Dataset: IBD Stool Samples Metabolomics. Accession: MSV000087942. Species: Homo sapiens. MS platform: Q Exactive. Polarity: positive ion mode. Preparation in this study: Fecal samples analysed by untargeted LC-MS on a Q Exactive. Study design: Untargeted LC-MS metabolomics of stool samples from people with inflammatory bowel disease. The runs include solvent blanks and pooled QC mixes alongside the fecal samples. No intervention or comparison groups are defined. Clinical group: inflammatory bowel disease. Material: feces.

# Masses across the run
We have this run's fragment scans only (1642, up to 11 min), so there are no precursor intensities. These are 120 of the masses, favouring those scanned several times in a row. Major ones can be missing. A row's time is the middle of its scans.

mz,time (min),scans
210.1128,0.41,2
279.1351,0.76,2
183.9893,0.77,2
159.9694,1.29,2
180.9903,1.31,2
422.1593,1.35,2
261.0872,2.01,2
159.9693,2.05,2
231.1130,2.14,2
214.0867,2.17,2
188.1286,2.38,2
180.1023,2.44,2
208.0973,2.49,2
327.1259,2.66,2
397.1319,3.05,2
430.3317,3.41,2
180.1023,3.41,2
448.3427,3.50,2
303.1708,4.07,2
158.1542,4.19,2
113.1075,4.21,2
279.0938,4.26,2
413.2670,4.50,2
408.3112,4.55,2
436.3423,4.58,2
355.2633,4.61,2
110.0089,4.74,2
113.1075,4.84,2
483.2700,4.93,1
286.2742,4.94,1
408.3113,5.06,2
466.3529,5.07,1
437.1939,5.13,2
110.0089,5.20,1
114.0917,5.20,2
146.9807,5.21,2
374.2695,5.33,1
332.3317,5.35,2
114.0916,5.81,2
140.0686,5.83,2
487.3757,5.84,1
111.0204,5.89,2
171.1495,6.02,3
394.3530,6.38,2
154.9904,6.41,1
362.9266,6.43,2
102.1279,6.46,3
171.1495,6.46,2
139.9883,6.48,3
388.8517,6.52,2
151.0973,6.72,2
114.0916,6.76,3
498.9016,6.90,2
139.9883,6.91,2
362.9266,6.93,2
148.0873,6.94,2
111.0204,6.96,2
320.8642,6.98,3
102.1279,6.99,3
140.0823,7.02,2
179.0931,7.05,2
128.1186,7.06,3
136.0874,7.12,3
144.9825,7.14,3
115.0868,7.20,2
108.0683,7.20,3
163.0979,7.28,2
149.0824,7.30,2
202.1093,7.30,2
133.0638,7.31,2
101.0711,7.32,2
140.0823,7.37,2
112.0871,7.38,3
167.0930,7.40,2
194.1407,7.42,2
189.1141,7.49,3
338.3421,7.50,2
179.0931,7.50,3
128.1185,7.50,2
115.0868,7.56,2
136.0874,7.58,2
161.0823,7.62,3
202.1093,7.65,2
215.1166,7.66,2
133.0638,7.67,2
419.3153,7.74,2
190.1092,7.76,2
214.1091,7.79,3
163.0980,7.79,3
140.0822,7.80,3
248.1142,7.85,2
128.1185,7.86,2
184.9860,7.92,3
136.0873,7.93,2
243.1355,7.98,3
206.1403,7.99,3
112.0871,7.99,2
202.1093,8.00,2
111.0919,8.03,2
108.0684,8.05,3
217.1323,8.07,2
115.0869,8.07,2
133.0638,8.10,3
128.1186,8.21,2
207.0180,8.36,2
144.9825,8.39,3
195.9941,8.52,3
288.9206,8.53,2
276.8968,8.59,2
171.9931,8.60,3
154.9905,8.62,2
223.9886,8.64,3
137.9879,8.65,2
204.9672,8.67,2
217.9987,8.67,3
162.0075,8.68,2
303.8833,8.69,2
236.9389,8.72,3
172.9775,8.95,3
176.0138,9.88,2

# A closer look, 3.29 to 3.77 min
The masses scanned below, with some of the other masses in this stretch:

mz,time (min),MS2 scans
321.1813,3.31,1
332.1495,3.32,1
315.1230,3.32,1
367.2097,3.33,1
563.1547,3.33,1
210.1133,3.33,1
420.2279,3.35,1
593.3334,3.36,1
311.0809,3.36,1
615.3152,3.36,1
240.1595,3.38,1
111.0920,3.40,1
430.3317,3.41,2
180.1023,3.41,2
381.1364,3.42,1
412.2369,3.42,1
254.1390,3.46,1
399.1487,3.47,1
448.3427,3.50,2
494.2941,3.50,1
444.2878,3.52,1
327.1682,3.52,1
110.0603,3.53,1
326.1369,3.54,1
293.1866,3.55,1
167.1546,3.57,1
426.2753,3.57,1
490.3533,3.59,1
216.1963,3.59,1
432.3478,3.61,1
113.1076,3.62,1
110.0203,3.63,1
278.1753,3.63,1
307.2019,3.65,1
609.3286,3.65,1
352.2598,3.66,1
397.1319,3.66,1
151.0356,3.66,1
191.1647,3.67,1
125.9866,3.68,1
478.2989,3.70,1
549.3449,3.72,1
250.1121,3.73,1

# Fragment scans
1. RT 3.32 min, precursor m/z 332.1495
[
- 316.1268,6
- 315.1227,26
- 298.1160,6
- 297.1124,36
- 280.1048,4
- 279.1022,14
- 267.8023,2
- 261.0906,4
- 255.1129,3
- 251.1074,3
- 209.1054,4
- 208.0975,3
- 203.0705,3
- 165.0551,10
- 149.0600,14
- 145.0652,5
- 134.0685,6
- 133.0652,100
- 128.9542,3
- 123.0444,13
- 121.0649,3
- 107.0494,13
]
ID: Neutral losses: NH3 to 315.1227, H2O + NH3 to 297.1124. Ion C18H22NO5+, likely [M+NH4]+ of C18H18O5; structure open. Class: Furanoid lignans.
Ranked candidates for C18H18O5 [M+NH4]+: 5-Hydroxyenterolactone, O=C1OCC(Cc2cccc(O)c2)C1Cc1cc(O)cc(O)c1, p=0.16 | 4-Hydroxyenterolactone, O=C1OCC(Cc2cccc(O)c2)C1Cc1ccc(O)c(O)c1, p=0.09 | 2-Hydroxyenterolactone, O=C1OCC(Cc2cccc(O)c2)C1Cc1cccc(O)c1O, p=0.04 | other, p=0.71

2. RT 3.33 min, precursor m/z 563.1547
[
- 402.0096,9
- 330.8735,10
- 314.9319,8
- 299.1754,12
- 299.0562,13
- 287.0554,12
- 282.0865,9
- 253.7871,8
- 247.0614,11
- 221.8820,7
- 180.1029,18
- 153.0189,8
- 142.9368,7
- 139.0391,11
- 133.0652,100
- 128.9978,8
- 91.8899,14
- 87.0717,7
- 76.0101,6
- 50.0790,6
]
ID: Ion C30H27O11+, likely [M+H]+ of C30H26O11; structure open. Class: Flavonoids. This scan alone may not settle the call.

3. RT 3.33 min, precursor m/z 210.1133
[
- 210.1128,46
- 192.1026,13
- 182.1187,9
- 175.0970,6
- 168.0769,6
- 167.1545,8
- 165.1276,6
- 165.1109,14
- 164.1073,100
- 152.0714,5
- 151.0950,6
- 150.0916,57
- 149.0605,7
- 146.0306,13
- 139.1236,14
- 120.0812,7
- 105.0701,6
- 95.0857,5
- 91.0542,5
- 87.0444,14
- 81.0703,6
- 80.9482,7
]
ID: Neutral losses: H2O to 192.1026, CH2O2 to 164.1073, C2H4O2 to 150.0916. Ion C11H16NO3+, likely [M+H]+ of C11H15NO3; structure open.

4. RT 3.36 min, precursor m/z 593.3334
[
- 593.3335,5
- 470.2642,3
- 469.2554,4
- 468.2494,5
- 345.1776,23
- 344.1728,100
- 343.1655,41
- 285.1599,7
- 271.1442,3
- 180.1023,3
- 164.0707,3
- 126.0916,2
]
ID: Ion C33H45N4O6+, likely [M+H]+ of C33H44N4O6; structure open.
Ranked candidates for C33H44N4O6 [M+H]+: CCC1=C(C)C(Cc2[nH]c(C=C3N=C(CC4NC(=O)C(C)C4CC)C(C)=C3CCC(=O)O)c(CCC(=O)O)c2C)NC1=O (in silico), p=0.16 | other, p=0.84

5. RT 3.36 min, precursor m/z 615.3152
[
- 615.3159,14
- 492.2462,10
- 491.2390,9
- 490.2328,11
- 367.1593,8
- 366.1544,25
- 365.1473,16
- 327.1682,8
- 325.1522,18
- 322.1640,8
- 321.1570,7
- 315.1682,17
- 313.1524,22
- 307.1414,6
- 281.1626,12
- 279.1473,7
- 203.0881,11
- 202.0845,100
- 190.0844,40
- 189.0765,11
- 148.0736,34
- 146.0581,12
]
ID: Appears at about the same time as scan 4, and together they fit one molecule, C33H44N4O6, as [M+H]+ there and [M+Na]+ here. Tentatively Urobilinogen, CCC1=C(C)C(Cc2[nH]c(Cc3[nH]c(CC4NC(=O)C(C)=C4CC)c(C)c3CCC(=O)O)c(CCC(=O)O)c2C)NC1=O (C33H44N4O6, [M+Na]+).
Ranked candidates for C33H44N4O6 [M+Na]+: Urobilinogen, CCC1=C(C)C(Cc2[nH]c(Cc3[nH]c(CC4NC(=O)C(C)=C4CC)c(C)c3CCC(=O)O)c(CCC(=O)O)c2C)NC1=O, p=0.64 | CCC1=C(C)C(Cc2[nH]c(Cc3[nH]c(CC4NC(=O)C(CC)=C4C)c(C)c3CCC(=O)O)c(CCC(=O)O)c2C)NC1=O, p=0.04 | other, p=0.32

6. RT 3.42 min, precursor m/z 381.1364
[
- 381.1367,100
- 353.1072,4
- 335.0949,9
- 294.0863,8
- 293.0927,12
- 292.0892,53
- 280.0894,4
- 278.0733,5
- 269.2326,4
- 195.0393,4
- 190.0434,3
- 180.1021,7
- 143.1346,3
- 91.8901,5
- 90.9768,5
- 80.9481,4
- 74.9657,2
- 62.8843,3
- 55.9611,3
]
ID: Neutral losses: C2H6O to 335.0949. Tentative composition C22H22ClN2O2+.
Ranked candidates for C22H21ClN2O2 [M+H]+: CCOC(=O)N1CCC(=C2c3ccc(Cl)cc3C=Cc3cccnc32)CC1, p=0.44 | other, p=0.56

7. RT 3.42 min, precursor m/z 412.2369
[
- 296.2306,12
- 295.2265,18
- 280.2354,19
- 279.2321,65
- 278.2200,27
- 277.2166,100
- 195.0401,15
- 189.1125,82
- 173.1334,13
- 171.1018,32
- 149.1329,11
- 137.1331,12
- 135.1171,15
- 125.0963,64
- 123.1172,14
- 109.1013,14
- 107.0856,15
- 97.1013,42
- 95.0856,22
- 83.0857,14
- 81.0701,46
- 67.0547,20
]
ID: Tentative composition C18H38NO7S+.

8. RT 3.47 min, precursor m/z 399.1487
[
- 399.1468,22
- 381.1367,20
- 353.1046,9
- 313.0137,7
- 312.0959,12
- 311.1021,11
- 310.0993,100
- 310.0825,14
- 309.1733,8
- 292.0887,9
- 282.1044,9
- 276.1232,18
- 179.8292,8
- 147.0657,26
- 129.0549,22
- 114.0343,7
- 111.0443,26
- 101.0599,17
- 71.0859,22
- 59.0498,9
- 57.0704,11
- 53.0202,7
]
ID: Tentative composition C22H24ClN2O3+. This scan alone may not settle the call.

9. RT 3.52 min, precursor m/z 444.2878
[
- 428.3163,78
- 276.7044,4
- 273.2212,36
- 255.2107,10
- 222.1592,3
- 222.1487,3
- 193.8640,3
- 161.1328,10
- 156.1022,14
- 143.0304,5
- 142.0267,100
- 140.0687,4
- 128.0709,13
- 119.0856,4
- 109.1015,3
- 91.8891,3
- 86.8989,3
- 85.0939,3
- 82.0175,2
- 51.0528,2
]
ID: Fragments with one fitting formula: 161.1328 C12H17+, 156.1022 C8H14NO2+, 128.0709 C6H10NO2+. No formula scored well. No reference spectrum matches.

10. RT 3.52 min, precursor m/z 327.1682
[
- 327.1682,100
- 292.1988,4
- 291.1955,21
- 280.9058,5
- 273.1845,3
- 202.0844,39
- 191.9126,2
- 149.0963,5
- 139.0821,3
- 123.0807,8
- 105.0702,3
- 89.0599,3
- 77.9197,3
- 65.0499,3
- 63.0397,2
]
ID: Ion C17H24N2NaO3+, likely [M+Na]+ of C17H24N2O3; structure open. This scan alone may not settle the call.

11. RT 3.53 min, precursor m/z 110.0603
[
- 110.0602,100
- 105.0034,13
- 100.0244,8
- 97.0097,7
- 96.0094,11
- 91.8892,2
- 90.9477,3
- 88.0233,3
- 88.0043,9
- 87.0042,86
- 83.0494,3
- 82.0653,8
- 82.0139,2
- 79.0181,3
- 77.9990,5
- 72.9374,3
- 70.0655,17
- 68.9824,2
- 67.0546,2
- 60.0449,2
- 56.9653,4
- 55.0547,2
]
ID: Tentative composition C6H8NO+. May be an in-source fragment.

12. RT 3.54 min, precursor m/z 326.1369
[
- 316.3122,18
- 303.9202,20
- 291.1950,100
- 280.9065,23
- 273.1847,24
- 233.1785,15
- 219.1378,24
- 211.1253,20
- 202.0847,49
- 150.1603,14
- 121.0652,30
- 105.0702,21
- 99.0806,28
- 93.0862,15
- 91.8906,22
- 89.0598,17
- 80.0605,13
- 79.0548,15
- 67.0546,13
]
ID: Tentative composition C17H21NNaO4+. This ion alone may not settle the call. Some main peaks are unassigned, so the spectrum may be mixed.

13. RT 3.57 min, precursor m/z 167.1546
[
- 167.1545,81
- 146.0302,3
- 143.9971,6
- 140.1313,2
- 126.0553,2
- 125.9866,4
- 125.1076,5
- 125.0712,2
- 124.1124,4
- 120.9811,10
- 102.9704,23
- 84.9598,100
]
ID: Tentative composition C10H19N2+. The call may need more than this one scan. Some main peaks are unassigned, so the spectrum may be mixed.

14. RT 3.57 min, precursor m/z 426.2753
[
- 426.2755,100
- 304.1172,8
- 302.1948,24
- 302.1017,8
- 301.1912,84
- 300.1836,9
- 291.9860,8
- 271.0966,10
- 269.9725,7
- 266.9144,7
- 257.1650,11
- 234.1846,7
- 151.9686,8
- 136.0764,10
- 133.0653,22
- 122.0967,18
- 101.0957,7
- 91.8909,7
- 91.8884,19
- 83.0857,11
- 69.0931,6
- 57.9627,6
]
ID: Fragments with one fitting formula: 136.0764 C8H10NO+, 122.0967 C8H12N+, 83.0857 C6H11+. Tentative formulas, best first: C25H36N3O3+, score 0.16. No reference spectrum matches.

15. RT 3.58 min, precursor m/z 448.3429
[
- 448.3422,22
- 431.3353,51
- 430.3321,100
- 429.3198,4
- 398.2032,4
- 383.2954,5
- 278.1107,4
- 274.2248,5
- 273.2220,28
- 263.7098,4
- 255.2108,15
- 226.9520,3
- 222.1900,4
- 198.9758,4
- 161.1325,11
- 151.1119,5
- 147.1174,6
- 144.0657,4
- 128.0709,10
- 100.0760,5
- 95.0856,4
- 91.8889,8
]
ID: Fragments: 430.3321 C27H44NO3+, 273.2220 C19H29O+, 255.2108 C19H27+. Composition C27H46NO4+; not identified further. Class: Steroids and steroid derivatives.

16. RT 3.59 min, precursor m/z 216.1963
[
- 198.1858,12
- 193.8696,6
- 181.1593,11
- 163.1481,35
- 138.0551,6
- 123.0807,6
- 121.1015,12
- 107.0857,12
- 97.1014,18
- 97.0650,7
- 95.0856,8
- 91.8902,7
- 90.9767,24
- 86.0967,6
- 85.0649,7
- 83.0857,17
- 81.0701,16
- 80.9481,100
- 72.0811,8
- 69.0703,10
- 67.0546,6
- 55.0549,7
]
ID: Neutral losses: H2O to 198.1858, H2O + NH3 to 181.1593. Composition C12H26NO2+; not identified further.

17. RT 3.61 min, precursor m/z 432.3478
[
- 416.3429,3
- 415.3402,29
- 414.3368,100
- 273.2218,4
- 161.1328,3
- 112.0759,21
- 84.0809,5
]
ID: Neutral losses: H2O to 414.3368. Tentatively CC1CNC2C(C)C3C(CC4C5CCC6CC(O)CCC6(C)C5CCC43C)OC2(O)C1 or a related isomer (C27H45NO3, [M+H]+). Class: Steroids and steroid derivatives.
Ranked candidates for C27H45NO3 [M+H]+: CC1CNC2C(C)C3C(CC4C5CCC6CC(O)CCC6(C)C5CCC43C)OC2(O)C1, p=0.35 | CC1CNC2(CC1O)OC1CC3C4CCC5CC(O)CCC5(C)C4CCC3(C)C1C2C, p=0.06 | Peimine, CC1CCC2N(C1)CC1C3CC4C(CC(O)C5CC(O)CCC54C)C3CCC1C2(C)O, p=0.03 | other, p=0.56

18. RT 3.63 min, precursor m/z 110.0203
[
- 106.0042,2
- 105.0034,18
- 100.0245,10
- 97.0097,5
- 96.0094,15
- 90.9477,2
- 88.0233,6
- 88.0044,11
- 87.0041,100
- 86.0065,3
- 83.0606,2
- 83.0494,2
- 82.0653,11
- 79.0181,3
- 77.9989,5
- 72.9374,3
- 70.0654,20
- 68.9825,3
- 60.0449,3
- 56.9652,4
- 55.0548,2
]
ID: Reads as inorganic or metal-containing ion.

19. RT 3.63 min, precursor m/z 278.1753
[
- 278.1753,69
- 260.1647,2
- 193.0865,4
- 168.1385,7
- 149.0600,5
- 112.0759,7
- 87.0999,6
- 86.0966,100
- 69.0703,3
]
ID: Likely O=C(CCCCc1ccc(O)c(O)c1)N1CCCCC1 (C16H23NO3, [M+H]+). Class: Piperidines.
Ranked candidates for C16H23NO3 [M+H]+: O=C(CCCCc1ccc(O)c(O)c1)N1CCCCC1, p=0.80 | other, p=0.20

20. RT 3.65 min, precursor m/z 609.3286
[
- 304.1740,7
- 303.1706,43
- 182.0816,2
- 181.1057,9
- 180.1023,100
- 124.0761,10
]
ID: Fragment formulas: 303.1706 C17H23N2O3+, 180.1023 C10H14NO2+, 124.0761 C7H10NO+. Tentative composition C33H45N4O7+. Class: Tetrapyrroles and derivatives.

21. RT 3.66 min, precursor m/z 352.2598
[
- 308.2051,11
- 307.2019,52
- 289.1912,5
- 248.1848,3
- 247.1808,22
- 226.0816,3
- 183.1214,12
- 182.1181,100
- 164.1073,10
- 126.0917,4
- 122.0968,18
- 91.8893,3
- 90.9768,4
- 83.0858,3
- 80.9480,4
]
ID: Neutral losses: C2H7N to 307.2019. Peaks explained: 307.2019 C17H27N2O3+, 247.1808 C15H23N2O+, 182.1181 C10H16NO2+, 122.0968 C8H12N+. Tentative composition C19H34N3O3+.

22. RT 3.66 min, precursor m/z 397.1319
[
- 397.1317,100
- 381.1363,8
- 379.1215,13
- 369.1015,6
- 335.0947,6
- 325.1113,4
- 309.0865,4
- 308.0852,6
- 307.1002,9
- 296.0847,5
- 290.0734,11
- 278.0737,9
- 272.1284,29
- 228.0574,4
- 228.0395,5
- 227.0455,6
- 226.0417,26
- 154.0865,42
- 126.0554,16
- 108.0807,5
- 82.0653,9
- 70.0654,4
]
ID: Neutral losses: H2O to 379.1215, C2H4 to 369.1015. Peaks explained: 272.1284 C16H18NO3+, 154.0865 C8H12NO2+. Tentative composition C22H22ClN2O3+.

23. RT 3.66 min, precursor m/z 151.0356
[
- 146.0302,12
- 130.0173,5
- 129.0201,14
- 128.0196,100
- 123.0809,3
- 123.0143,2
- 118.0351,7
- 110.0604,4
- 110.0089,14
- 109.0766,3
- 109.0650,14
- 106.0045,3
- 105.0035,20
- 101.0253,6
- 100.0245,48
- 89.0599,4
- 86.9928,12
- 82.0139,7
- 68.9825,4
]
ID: Probably not a sample metabolite as such: magnesium adduct ion, MgC5H7N2O2+.

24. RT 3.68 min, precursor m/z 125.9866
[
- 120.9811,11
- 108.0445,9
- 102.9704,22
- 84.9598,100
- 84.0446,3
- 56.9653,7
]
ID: Probably not a sample metabolite as such: calcium adduct ion, CaC3H4NO2+.

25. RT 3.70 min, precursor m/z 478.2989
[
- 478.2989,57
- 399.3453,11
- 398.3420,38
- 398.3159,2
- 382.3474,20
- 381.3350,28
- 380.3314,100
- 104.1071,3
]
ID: Neutral losses: SO3 to 398.3420. Tentative composition C27H44NO4S+. Class: Steroids and steroid derivatives.

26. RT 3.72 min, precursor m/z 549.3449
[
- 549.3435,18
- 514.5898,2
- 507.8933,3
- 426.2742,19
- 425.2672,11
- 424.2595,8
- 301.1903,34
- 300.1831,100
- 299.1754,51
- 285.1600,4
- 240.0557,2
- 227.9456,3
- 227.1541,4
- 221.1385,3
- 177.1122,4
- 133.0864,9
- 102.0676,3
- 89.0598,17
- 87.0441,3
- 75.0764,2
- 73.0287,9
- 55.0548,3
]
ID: Fragments with one fitting formula: 133.0864 C6H13O3+, 89.0598 C4H9O2+, 73.0287 C3H5O2+. No formula scored well. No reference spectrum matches.

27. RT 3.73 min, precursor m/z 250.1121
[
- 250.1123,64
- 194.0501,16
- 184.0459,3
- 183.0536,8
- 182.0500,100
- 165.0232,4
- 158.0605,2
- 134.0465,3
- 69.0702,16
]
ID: Neutral losses: C4H8 to 194.0501, C5H8 to 182.0500. Tentatively N-(3-methylbut-2-enyl)-2-methylsulfanyl-7H-purin-6-amine, CSc1nc(NCC=C(C)C)c2[nH]cnc2n1 (C11H15N5S, [M+H]+).
Ranked candidates for C11H15N5S [M+H]+: N-(3-methylbut-2-enyl)-2-methylsulfanyl-7H-purin-6-amine, CSc1nc(NCC=C(C)C)c2[nH]cnc2n1, p=0.62 | other, p=0.38

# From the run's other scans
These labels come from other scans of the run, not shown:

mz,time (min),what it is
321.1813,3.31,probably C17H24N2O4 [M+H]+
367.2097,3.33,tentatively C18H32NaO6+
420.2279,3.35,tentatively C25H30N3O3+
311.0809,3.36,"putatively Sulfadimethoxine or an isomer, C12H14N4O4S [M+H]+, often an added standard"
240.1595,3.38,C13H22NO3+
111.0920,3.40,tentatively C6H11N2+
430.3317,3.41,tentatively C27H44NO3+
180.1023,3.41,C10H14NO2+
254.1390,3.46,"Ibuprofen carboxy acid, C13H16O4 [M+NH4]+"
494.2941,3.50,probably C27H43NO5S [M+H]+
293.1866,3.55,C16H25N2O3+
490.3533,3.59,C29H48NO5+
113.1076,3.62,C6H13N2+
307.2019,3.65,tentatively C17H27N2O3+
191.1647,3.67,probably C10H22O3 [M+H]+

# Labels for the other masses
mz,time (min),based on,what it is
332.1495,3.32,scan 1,probably C18H18O5 [M+NH4]+
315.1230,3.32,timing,probably [M+H]+ of the molecule that gives 332.1495 (C18H18O5)
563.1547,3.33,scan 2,probably C30H26O11 [M+H]+
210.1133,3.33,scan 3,probably C11H15NO3 [M+H]+
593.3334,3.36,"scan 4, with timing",probably [M+H]+ of the molecule that gives 615.3152 (tentatively Urobilinogen)
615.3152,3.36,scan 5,"tentatively Urobilinogen, C33H44N4O6 [M+Na]+"
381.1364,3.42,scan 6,tentatively C22H22ClN2O2+
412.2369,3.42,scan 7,tentatively C18H38NO7S+
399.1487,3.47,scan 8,tentatively C22H24ClN2O3+
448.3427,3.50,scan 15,C27H46NO4+
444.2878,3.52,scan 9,unknown
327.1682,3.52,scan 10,probably C17H24N2O3 [M+Na]+
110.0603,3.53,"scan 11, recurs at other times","tentatively C6H8NO+ (perhaps background, or a peak's tail)"
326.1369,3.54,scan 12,tentatively C17H21NNaO4+ (the spectrum may be mixed)
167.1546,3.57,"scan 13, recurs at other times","tentatively C10H19N2+ (the spectrum may be mixed) (perhaps background, or a peak's tail)"
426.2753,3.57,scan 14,unknown
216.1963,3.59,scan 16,C12H26NO2+
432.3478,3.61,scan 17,"tentatively CC1CNC2C(C)C3C(CC4C5CCC6CC(O)CCC6(C)C5CCC43C)OC2(O)C1 or an isomer, C27H45NO3 [M+H]+"
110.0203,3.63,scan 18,probably an inorganic or metal-containing ion
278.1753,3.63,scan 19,"likely O=C(CCCCc1ccc(O)c(O)c1)N1CCCCC1, C16H23NO3 [M+H]+"
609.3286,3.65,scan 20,tentatively C33H45N4O7+
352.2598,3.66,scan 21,tentatively C19H34N3O3+
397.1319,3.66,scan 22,tentatively C22H22ClN2O3+
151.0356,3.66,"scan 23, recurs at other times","probably a magnesium adduct ion (perhaps background, or a peak's tail)"
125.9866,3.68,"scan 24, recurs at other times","probably a calcium adduct ion (perhaps background, or a peak's tail)"
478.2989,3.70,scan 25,tentatively C27H44NO4S+
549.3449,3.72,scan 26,unknown
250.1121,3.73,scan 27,"tentatively N-(3-methylbut-2-enyl)-2-methylsulfanyl-7H-purin-6-amine, C11H15N5S [M+H]+"

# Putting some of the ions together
- At 3.32 min, 2 masses probably come from one molecule, C18H18O5: 332.1495 [M+NH4]+ and 315.1230 [M+H]+.
- At 3.36 min, 2 masses probably come from one molecule, tentatively Urobilinogen (C33H44N4O6): 615.3152 [M+Na]+ and 593.3334 [M+H]+.